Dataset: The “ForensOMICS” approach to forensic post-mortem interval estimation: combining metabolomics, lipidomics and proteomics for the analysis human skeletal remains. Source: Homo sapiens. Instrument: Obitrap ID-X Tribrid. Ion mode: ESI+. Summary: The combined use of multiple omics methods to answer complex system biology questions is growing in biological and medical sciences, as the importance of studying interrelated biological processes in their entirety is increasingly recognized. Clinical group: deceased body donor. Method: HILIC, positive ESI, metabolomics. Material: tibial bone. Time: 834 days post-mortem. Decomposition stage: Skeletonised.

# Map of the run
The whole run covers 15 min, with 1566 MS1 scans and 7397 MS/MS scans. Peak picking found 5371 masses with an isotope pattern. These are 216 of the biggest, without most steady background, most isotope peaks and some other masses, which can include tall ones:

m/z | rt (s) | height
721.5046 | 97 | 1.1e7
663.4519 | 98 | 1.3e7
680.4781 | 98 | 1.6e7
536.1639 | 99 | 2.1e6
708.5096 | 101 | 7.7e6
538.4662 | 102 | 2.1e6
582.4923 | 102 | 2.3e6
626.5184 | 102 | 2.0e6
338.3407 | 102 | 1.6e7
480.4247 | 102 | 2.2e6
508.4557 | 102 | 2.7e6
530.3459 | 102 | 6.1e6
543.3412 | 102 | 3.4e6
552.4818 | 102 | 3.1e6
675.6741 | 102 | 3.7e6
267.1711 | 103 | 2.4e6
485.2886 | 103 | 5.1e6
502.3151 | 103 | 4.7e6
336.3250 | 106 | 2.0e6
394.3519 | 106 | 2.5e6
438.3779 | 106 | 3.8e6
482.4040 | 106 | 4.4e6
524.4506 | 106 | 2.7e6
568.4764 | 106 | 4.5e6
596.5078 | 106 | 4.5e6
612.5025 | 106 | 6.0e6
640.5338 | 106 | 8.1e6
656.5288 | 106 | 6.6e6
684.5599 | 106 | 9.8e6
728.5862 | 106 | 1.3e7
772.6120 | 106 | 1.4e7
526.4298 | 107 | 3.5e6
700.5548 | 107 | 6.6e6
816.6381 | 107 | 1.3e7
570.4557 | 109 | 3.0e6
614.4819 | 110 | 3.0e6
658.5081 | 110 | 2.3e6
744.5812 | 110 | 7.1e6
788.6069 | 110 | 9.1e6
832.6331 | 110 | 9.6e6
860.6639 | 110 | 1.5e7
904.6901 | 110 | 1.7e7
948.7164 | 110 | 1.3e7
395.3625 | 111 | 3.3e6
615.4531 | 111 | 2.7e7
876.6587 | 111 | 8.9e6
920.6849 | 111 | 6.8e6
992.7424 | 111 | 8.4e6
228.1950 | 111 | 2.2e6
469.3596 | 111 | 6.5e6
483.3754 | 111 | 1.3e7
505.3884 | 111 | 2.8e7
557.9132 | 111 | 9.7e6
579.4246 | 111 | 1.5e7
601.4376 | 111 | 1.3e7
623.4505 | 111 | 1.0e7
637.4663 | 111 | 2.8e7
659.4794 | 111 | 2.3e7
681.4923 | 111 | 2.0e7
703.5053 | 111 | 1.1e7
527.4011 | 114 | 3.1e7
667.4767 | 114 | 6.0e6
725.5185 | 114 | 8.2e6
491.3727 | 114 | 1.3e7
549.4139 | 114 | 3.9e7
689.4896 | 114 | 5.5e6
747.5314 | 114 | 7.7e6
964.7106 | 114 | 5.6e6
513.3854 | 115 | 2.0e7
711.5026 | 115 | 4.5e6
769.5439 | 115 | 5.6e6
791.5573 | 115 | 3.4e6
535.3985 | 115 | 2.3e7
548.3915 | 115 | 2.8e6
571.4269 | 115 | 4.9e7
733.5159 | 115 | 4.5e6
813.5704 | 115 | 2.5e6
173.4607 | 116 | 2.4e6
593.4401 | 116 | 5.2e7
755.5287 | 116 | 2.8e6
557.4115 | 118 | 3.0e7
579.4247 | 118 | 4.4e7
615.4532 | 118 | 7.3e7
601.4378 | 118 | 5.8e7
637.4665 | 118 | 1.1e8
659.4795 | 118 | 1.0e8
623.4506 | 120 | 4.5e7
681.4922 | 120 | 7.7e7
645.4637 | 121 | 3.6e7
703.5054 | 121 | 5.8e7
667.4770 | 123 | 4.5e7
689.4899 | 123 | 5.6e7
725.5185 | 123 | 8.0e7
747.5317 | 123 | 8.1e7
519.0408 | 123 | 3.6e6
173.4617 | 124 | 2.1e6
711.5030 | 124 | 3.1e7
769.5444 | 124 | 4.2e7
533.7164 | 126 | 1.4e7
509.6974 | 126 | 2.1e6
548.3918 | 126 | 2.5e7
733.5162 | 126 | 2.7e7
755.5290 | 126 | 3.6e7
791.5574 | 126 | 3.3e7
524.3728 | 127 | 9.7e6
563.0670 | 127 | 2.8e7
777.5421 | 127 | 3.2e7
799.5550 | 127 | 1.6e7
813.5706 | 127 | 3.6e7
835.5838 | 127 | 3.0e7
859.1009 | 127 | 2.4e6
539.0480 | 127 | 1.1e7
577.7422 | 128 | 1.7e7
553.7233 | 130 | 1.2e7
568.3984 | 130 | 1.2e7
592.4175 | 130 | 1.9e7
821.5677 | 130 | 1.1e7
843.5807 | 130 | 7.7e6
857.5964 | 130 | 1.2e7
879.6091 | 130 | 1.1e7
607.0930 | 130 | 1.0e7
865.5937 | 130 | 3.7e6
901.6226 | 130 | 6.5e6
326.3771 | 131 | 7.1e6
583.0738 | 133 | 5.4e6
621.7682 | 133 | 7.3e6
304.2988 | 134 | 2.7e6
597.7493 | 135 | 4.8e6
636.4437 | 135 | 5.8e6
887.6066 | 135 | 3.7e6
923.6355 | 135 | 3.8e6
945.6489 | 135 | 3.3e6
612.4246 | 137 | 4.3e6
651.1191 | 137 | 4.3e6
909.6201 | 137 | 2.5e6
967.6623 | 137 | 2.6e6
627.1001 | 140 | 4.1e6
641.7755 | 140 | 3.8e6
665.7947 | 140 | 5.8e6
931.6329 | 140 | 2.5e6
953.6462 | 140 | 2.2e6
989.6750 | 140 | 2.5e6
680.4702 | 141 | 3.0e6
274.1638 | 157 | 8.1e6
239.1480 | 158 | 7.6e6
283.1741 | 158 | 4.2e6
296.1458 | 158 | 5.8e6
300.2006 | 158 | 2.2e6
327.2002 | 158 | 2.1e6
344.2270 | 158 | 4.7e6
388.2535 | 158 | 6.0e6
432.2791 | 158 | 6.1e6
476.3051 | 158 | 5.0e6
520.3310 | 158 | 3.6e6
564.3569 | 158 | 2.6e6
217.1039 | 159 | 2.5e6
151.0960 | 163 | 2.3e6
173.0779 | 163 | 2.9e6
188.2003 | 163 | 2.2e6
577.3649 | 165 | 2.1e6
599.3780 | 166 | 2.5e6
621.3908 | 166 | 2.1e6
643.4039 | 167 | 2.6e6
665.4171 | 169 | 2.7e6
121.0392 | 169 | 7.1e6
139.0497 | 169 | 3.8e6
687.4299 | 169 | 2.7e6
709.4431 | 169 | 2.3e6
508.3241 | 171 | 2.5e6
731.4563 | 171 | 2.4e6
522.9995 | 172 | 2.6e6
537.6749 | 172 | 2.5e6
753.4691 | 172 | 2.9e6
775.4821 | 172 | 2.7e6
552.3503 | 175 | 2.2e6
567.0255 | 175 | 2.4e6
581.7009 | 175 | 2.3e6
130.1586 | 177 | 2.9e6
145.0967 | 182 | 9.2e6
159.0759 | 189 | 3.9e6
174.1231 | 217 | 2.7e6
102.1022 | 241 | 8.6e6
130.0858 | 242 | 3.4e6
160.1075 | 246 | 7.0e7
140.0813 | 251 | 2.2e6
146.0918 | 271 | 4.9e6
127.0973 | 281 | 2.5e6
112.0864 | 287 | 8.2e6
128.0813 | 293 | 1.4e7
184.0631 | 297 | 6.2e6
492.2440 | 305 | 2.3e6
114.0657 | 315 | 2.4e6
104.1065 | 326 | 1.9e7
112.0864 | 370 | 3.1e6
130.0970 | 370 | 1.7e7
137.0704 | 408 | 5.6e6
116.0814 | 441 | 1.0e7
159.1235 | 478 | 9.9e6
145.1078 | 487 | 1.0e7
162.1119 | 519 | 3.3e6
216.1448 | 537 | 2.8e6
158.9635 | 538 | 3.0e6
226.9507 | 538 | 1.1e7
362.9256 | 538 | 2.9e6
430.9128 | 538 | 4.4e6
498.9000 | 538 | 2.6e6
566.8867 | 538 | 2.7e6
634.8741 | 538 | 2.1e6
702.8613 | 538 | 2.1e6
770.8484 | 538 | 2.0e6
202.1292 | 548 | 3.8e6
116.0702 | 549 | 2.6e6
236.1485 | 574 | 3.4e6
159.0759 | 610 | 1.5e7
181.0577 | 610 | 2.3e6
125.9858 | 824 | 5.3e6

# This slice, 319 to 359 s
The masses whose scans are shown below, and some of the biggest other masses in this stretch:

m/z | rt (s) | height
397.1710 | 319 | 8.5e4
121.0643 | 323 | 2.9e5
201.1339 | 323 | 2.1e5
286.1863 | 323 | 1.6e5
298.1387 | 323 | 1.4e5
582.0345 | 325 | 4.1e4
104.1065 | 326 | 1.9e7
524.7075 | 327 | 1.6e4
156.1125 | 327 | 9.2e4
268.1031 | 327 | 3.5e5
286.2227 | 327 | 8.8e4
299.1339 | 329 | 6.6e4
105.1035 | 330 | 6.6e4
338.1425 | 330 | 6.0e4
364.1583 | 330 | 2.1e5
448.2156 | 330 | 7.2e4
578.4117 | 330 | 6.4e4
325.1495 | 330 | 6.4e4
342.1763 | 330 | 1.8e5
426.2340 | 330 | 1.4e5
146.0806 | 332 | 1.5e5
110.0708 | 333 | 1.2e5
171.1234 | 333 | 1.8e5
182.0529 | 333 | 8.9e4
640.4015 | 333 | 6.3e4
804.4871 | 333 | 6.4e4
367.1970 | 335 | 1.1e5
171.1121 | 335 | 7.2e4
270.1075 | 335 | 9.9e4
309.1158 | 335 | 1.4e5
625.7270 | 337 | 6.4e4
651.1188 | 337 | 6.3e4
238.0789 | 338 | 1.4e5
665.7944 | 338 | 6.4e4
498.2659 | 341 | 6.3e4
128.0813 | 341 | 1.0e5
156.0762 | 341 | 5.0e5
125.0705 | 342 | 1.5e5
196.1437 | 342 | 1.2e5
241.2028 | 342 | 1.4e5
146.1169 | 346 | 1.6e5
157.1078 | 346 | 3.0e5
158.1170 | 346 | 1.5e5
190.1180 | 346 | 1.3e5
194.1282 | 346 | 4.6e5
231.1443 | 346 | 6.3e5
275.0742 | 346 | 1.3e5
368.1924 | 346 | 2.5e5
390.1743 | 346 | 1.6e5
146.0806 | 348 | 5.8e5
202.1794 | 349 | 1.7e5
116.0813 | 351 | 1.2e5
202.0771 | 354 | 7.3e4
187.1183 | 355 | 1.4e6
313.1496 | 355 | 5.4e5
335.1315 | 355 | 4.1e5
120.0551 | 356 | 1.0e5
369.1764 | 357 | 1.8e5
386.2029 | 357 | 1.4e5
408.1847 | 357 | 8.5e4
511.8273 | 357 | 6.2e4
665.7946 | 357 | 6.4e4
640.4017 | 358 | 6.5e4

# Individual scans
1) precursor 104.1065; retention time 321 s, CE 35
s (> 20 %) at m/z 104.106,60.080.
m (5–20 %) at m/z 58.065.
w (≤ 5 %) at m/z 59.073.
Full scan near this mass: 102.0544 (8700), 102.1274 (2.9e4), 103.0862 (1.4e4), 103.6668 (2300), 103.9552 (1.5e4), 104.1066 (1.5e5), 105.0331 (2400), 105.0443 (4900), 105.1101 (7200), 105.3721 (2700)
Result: [M]+ of C5H14NO; a weak lead is Choline, C[N+](C)(C)CCO or something close to it. Likely class: Organonitrogen compounds.
Peak assignments:
58.065 = C3H8N+ (loss of C2H6O)
60.080 = C3H10N+ (loss of C2H4O)
104.106 = C5H14NO+ precursor
Structure candidates for C5H14NO [M]+, most likely first:
Choline, C[N+](C)(C)CCO 0.47
none of these 0.53

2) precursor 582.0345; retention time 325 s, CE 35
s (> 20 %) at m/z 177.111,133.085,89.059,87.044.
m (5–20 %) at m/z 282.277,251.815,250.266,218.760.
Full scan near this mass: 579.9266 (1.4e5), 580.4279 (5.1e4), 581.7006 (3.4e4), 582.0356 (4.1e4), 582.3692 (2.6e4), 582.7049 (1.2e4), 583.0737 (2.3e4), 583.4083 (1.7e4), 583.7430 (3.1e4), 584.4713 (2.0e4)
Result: No annotation. The spectrum may be mixed.

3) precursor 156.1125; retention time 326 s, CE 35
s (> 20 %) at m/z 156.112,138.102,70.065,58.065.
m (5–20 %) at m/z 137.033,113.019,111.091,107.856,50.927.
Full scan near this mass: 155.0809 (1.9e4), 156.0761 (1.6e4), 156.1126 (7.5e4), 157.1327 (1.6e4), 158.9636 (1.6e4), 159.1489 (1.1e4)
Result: Likely formula C7H13N3O ([M+H]+, ion C7H14N3O+).
Peak assignments:
58.065 = C3H8N+ (loss of C4H6N2O)
70.065 = C4H8N+ (loss of C3H6N2O)
111.091 = C6H11N2+ (loss of CH3NO)
138.102 = C7H12N3+ (loss of H2O)
156.112 = C7H14N3O+ precursor

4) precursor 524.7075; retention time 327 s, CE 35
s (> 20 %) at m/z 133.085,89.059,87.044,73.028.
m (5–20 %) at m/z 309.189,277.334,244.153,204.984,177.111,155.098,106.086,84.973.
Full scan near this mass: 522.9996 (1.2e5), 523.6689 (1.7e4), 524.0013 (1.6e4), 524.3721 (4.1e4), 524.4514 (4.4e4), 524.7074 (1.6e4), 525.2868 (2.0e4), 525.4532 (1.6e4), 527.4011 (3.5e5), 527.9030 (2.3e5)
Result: No annotation. The spectrum may be mixed.

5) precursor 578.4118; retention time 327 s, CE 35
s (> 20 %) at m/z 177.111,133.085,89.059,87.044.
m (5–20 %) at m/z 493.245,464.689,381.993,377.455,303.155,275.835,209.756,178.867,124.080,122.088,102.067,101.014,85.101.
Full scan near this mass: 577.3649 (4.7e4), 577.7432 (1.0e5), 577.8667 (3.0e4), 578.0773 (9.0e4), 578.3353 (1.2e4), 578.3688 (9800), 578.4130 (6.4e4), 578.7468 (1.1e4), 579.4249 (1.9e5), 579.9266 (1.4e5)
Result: Unknown. The spectrum may be mixed.

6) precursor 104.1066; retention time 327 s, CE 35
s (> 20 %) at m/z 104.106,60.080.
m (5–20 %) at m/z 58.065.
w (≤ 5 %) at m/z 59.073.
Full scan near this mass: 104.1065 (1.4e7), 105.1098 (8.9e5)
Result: [M]+ of C5H14NO; a weak lead is Choline, C[N+](C)(C)CCO or something close to it. Likely class: Organonitrogen compounds.
Peak assignments:
58.065 = C3H8N+ (loss of C2H6O)
60.080 = C3H10N+ (loss of C2H4O)
104.106 = C5H14NO+ precursor
Structure candidates for C5H14NO [M]+, most likely first:
Choline, C[N+](C)(C)CCO 0.47
none of these 0.53

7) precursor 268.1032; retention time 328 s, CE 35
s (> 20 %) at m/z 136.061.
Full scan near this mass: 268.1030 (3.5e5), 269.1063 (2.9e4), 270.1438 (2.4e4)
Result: Composition C10H14N5O4+; not identified further.
Peak assignments:
136.061 = C5H6N5+ (loss of C5H8O4)
Structure candidates for C10H13N5O4 [M+H]+, most likely first:
2-(hydroxymethyl)-5-(2-imino-1H-purin-9-yl)oxolane-3,4-diol, N=c1nc2c(c[nH]1)ncn2C1OC(CO)C(O)C1O 0.16
Adenosine, Nc1ncnc2c1ncn2C1OC(CO)C(O)C1O 0.10
2-(6-aminopurin-9-yl)-5-methoxyoxolane-3,4-diol, COC1OC(n2cnc3c(N)ncnc32)C(O)C1O 0.05
none of these 0.69

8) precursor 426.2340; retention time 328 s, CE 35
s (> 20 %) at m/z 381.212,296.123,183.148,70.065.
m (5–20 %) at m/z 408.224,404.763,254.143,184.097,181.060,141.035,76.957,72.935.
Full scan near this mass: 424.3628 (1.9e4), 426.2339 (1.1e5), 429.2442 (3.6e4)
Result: Precursor loses CH3NO to 381.212.

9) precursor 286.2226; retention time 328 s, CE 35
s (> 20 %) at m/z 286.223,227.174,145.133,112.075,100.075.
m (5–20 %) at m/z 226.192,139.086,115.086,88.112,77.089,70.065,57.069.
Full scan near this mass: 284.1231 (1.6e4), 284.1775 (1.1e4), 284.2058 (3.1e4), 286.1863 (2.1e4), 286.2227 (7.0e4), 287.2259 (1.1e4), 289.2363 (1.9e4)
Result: No annotation.

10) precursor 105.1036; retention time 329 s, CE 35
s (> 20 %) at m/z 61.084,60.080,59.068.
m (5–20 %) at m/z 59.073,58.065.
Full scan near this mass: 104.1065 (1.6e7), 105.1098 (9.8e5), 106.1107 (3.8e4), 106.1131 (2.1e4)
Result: Unknown. The spectrum may be mixed.

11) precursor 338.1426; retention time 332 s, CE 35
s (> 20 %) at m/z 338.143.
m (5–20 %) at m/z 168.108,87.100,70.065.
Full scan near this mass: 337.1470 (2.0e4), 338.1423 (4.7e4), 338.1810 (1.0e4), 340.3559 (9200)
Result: Composition C12H21N5NaO5+; not identified further. This ion alone may not settle the call.
Peak assignments:
70.065 = C4H8N+
338.143 = C12H21N5NaO5+ precursor

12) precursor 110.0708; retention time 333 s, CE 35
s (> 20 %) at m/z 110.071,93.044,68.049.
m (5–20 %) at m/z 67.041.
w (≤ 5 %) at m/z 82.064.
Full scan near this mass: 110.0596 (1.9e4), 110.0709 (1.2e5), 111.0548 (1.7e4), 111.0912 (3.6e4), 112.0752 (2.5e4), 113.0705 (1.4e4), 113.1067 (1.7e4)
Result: Likely formula C5H7N3 ([M+H]+, ion C5H8N3+).
Peak assignments:
68.049 = C4H6N+ (loss of CH2N2)
93.044 = C5H5N2+ (loss of NH3)
110.071 = C5H8N3+ precursor
Structure candidates for C5H7N3 [M+H]+, most likely first:
Brunfelsamidine (Pyrrole-3-carboxamidine), NC(N)=C1C=CN=C1 0.35
pyrrole-1-carboximidamide, N=C(N)n1cccc1 0.06
5-imino-4-methylpyrrol-2-amine, CC1=CC(N)=NC1=N 0.06
NC(N)=C1C=CC=N1 (in silico) 0.03
none of these 0.50

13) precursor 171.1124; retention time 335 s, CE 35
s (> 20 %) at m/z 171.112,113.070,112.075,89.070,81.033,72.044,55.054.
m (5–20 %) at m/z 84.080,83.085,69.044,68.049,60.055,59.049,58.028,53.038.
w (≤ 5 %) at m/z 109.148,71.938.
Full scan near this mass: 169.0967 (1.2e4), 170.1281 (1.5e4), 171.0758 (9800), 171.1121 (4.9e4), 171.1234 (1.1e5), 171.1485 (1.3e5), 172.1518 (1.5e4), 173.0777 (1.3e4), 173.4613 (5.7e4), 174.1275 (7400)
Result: Ion formula probably C8H15N2O2+. The spectrum may be mixed.
Peak assignments:
53.038 = C4H5+ (loss of C4H10N2O2)
55.054 = C4H7+ (loss of C4H8N2O2)
58.028 = C2H4NO+ (loss of C6H11NO)
59.049 = C3H7O+ (loss of C5H8N2O)
68.049 = C4H6N+ (loss of C4H9NO2)
69.044 = C3H5N2+ (loss of C5H10O2)
72.044 = C3H6NO+ (loss of C5H9NO)
81.033 = C5H5O+ (loss of C3H10N2O)
83.085 = C6H11+ (loss of C2H4N2O2)
84.080 = C5H10N+ (loss of C3H5NO2)
89.070 = C3H9N2O+ (loss of C5H6O)
112.075 = C6H10NO+ (loss of C2H5NO)
113.070 = C5H9N2O+ (loss of C3H6O)
171.112 = C8H15N2O2+ precursor

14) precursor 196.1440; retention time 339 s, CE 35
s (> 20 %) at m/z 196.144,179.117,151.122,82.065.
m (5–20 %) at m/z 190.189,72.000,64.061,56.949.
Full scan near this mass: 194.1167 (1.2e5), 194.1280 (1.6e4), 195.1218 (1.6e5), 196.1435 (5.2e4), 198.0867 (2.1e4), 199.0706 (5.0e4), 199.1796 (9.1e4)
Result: Likely formula C10H17N3O ([M+H]+, ion C10H18N3O+).
Peak assignments:
82.065 = C5H8N+ (loss of C5H10N2O)
151.122 = C9H15N2+ (loss of CH3NO)
179.117 = C10H15N2O+ (loss of NH3)
196.144 = C10H18N3O+ precursor
Structure candidates for C10H17N3O [M+H]+, most likely first:
1-(4-cyanobutyl)pyrrolidine-2-carboxamide, N#CCCCCN1CCCC1C(N)=O 0.12
none of these 0.88

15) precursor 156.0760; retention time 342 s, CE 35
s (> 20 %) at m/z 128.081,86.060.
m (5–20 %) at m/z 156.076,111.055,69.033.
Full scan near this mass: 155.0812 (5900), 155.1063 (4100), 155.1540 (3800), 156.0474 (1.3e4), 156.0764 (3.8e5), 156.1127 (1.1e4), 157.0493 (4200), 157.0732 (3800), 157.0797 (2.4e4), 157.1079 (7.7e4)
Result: Composition C6H10N3O2+; not identified further.
Peak assignments:
69.033 = C4H5O+ (loss of C2H5N3O)
86.060 = C4H8NO+ (loss of C2H2N2O)
111.055 = C5H7N2O+ (loss of CH3NO)
128.081 = C5H10N3O+ (loss of CO)
156.076 = C6H10N3O2+ precursor

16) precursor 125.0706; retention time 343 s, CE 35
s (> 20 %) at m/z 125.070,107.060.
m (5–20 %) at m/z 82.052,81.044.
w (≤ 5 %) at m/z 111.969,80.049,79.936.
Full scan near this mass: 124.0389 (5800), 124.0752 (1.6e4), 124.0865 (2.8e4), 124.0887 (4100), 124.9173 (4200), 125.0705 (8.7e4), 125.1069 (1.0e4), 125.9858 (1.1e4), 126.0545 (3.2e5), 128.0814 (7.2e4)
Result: Likely formula C6H8N2O ([M+H]+, ion C6H9N2O+).
Peak assignments:
80.049 = C5H6N+ (loss of CH3NO)
81.044 = C4H5N2+ (loss of C2H4O)
107.060 = C6H7N2+ (loss of H2O)
125.070 = C6H9N2O+ precursor
Structure candidates for C6H8N2O [M+H]+, most likely first:
6,7-dihydro-5H-pyrrolo[1,2-a]imidazol-6-ol, OC1Cc2nccn2C1 0.27
3-(1H-imidazol-5-yl)prop-1-en-1-ol, OC=CCc1cnc[nH]1 0.08
none of these 0.65

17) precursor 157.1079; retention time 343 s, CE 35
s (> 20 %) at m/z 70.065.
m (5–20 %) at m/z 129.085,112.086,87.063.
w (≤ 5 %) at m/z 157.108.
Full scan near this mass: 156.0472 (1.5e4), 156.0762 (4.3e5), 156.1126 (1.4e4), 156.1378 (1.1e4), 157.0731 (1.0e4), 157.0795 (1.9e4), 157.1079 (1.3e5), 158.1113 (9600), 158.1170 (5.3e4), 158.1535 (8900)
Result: Composition C6H13N4O+; not identified further. Likely class: Carboxylic acids and derivatives.
Peak assignments:
70.065 = C4H8N+ (loss of C2H5N3O)
112.086 = C5H10N3+ (loss of CH3NO)
157.108 = C6H13N4O+ precursor

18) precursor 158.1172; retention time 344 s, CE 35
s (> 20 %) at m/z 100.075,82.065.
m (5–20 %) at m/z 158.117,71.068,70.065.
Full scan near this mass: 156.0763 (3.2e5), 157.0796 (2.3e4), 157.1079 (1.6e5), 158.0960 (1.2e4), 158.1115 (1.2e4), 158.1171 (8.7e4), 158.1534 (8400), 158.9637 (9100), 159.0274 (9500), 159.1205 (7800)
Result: Likely formula C8H15NO2 ([M+H]+, ion C8H16NO2+).
Peak assignments:
70.065 = C4H8N+ (loss of C4H8O2)
82.065 = C5H8N+ (loss of C3H8O2)
100.075 = C5H10NO+ (loss of C3H6O)
158.117 = C8H16NO2+ precursor

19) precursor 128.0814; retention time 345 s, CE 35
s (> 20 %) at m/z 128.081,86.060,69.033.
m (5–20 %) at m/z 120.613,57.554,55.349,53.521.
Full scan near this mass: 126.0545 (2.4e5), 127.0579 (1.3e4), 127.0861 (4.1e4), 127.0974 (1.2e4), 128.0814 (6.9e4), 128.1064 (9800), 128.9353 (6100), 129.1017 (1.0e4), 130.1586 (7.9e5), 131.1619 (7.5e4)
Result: Composition C5H10N3O+; not identified further.
Peak assignments:
69.033 = C4H5O+ (loss of CH5N3)
86.060 = C4H8NO+ (loss of CH2N2)
128.081 = C5H10N3O+ precursor
Structure candidates, most likely first:
4-guanidinobutanoic acid, NC(N)=NCCCC(=O)O as [M+H-H2O]+ 0.07
NC1=NCCCC(=O)N1 as [M+H]+ (in silico) 0.04
none of these 0.89

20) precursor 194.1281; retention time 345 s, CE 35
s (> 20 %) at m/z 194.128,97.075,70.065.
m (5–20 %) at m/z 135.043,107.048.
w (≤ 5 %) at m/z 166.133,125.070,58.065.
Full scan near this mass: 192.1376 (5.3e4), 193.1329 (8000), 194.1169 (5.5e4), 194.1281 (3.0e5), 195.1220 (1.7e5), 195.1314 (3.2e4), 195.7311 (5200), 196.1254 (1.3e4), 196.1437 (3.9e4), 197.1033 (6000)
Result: Composition C10H16N3O+; not identified further.
Peak assignments:
58.065 = C3H8N+ (loss of C7H8N2O)
70.065 = C4H8N+ (loss of C6H8N2O)
97.075 = C5H9N2+ (loss of C5H7NO)
107.048 = C7H7O+ (loss of C3H9N3)
125.070 = C6H9N2O+ (loss of C4H7N)
166.133 = C9H16N3+ (loss of CO)
194.128 = C10H16N3O+ precursor

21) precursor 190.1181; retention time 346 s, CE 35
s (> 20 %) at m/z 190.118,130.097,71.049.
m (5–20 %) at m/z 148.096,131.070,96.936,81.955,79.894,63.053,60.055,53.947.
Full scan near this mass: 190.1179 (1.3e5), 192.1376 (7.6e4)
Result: Likely formula C7H15N3O3 ([M+H]+, ion C7H16N3O3+).
Peak assignments:
71.049 = C4H7O+ (loss of C3H9N3O2)
130.097 = C5H12N3O+ (loss of C2H4O2)
131.070 = C6H11O3+ (loss of CH5N3)
148.096 = C6H14NO3+ (loss of CH2N2)
190.118 = C7H16N3O3+ precursor
Structure candidates for C7H15N3O3 [M+H]+, most likely first:
COC(=O)C(O)CCCNC(=N)N (in silico) 0.15
CC(=O)OC(CO)CCNC(=N)N (in silico) 0.03
none of these 0.82

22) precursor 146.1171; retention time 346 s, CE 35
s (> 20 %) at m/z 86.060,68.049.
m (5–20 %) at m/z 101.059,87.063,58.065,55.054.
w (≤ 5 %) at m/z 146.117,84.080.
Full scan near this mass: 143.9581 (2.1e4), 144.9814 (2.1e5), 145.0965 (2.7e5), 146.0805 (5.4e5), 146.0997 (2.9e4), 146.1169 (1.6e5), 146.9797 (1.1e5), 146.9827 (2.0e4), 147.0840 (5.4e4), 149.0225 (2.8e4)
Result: Composition C7H16NO2+; not identified further.
Peak assignments:
55.054 = C4H7+ (loss of C3H9NO2)
58.065 = C3H8N+ (loss of C4H8O2)
68.049 = C4H6N+
84.080 = C5H10N+ (loss of C2H6O2)
86.060 = C4H8NO+ (loss of C3H8O)
101.059 = C5H9O2+ (loss of C2H7N)
146.117 = C7H16NO2+ precursor

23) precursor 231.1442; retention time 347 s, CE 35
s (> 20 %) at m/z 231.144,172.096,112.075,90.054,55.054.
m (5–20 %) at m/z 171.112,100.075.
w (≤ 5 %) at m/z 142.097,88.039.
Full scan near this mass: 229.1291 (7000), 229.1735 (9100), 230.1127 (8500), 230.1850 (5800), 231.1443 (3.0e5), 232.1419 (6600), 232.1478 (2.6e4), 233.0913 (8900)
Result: Composition C9H19N4O3+; not identified further. Likely class: Carboxylic acids and derivatives.
Peak assignments:
55.054 = C4H7+ (loss of C5H12N4O3)
88.039 = C3H6NO2+ (loss of C6H13N3O)
90.054 = C3H8NO2+ (loss of C6H11N3O)
100.075 = C5H10NO+ (loss of C4H9N3O2)
112.075 = C6H10NO+ (loss of C3H9N3O2)
142.097 = C6H12N3O+ (loss of C3H7NO2)
171.112 = C8H15N2O2+ (loss of CH4N2O)
172.096 = C8H14NO3+ (loss of CH5N3)
231.144 = C9H19N4O3+ precursor

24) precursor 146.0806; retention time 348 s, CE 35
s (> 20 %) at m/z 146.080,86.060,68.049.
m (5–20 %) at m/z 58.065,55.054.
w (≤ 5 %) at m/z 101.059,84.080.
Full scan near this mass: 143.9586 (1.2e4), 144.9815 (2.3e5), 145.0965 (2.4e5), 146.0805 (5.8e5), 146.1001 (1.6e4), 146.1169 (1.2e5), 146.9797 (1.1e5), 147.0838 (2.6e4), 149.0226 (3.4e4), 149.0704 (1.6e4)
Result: Likely formula C6H11NO3 ([M+H]+, ion C6H12NO3+).
Peak assignments:
55.054 = C4H7+ (loss of C2H5NO3)
58.065 = C3H8N+ (loss of C3H4O3)
68.049 = C4H6N+ (loss of C2H6O3)
84.080 = C5H10N+ (loss of CH2O3)
86.060 = C4H8NO+ (loss of C2H4O2)
101.059 = C5H9O2+ (loss of CH3NO)
146.080 = C6H12NO3+ precursor
Structure candidates for C6H11NO3 [M+H]+, most likely first:
COC(=O)C1CC(O)CN1 0.43
none of these 0.57

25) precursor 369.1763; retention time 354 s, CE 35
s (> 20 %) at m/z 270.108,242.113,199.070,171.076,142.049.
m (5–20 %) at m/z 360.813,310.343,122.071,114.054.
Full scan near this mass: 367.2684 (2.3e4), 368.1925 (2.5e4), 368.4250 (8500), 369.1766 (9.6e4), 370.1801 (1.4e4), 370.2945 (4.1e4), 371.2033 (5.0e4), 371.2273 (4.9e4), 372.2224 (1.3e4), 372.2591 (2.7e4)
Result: Ion formula probably C26H26P+. May be an in-source fragment. Much of the strong signal is not assigned to this ion.

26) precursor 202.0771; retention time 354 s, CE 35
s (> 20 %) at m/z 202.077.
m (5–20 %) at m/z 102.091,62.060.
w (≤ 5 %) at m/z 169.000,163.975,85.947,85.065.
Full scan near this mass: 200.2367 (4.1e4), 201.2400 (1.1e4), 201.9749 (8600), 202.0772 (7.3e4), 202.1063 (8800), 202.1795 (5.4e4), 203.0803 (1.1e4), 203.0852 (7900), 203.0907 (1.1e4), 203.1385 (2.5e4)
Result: Unassigned.

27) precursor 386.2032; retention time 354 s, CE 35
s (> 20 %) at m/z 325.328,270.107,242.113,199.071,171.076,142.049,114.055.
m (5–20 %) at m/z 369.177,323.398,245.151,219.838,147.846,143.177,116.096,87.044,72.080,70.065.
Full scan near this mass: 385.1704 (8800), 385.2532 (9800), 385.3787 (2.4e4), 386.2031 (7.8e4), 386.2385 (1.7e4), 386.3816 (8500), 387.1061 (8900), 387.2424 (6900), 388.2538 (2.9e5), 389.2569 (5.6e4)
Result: Precursor loses NH3 to 369.177.

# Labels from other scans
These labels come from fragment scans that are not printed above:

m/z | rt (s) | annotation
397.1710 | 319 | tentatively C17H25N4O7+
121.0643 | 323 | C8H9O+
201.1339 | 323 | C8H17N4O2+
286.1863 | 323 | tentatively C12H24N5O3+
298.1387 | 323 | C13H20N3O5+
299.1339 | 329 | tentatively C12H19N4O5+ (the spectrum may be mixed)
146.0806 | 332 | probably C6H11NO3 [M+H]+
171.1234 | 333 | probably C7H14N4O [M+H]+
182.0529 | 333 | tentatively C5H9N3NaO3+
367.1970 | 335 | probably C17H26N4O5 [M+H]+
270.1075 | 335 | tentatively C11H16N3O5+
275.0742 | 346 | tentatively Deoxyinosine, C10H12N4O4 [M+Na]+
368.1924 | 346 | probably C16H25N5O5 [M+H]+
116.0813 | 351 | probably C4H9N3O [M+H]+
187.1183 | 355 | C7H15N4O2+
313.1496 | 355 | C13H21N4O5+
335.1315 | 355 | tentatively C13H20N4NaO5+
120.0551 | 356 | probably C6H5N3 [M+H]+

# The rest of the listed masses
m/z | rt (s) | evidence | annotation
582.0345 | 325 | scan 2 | not assigned
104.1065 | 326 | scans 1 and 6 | tentatively Choline or an isomer, C5H14NO [M]+
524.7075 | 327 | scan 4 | not assigned
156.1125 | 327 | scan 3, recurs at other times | probably C7H13N3O [M+H]+ (perhaps background, or a peak's tail)
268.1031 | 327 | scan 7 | C10H14N5O4+
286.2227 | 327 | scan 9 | not assigned
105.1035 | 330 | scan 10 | not assigned
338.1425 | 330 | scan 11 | probably C12H21N5NaO5+
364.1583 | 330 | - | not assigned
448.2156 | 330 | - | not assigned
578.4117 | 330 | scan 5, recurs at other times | not assigned (perhaps background, or a peak's tail)
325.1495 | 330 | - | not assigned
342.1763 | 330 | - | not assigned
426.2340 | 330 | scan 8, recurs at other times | not assigned (perhaps background, or a peak's tail)
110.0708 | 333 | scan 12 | probably C5H7N3 [M+H]+
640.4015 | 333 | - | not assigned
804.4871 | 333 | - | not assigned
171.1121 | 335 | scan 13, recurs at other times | tentatively C8H15N2O2+ (the spectrum may be mixed) (perhaps background, or a peak's tail)
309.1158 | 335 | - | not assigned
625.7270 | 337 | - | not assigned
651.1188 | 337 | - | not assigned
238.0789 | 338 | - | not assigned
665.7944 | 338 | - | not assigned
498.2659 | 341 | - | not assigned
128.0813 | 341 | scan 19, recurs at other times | C5H10N3O+ (perhaps background, or a peak's tail)
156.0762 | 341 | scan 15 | C6H10N3O2+
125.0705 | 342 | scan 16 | probably C6H8N2O [M+H]+
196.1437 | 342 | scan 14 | probably C10H17N3O [M+H]+
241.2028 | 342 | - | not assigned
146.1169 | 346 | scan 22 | C7H16NO2+
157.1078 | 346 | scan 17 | C6H13N4O+
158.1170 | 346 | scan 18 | probably C8H15NO2 [M+H]+
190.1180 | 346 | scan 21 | probably C7H15N3O3 [M+H]+
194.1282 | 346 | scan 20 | C10H16N3O+
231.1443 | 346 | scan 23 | C9H19N4O3+
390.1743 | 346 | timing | probably [M+Na]+ of the molecule that gives 368.1924 (C16H25N5O5)
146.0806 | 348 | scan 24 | probably C6H11NO3 [M+H]+
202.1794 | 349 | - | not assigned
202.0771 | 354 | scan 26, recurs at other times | not assigned (perhaps background, or a peak's tail)
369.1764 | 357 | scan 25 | tentatively C26H26P+ (the spectrum may be mixed)
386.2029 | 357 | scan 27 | not assigned
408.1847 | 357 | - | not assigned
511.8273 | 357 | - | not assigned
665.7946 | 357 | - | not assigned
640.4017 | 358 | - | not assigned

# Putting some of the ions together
- At 346 s, 2 masses probably come from one molecule, C16H25N5O5: 368.1924 [M+H]+ and 390.1743 [M+Na]+.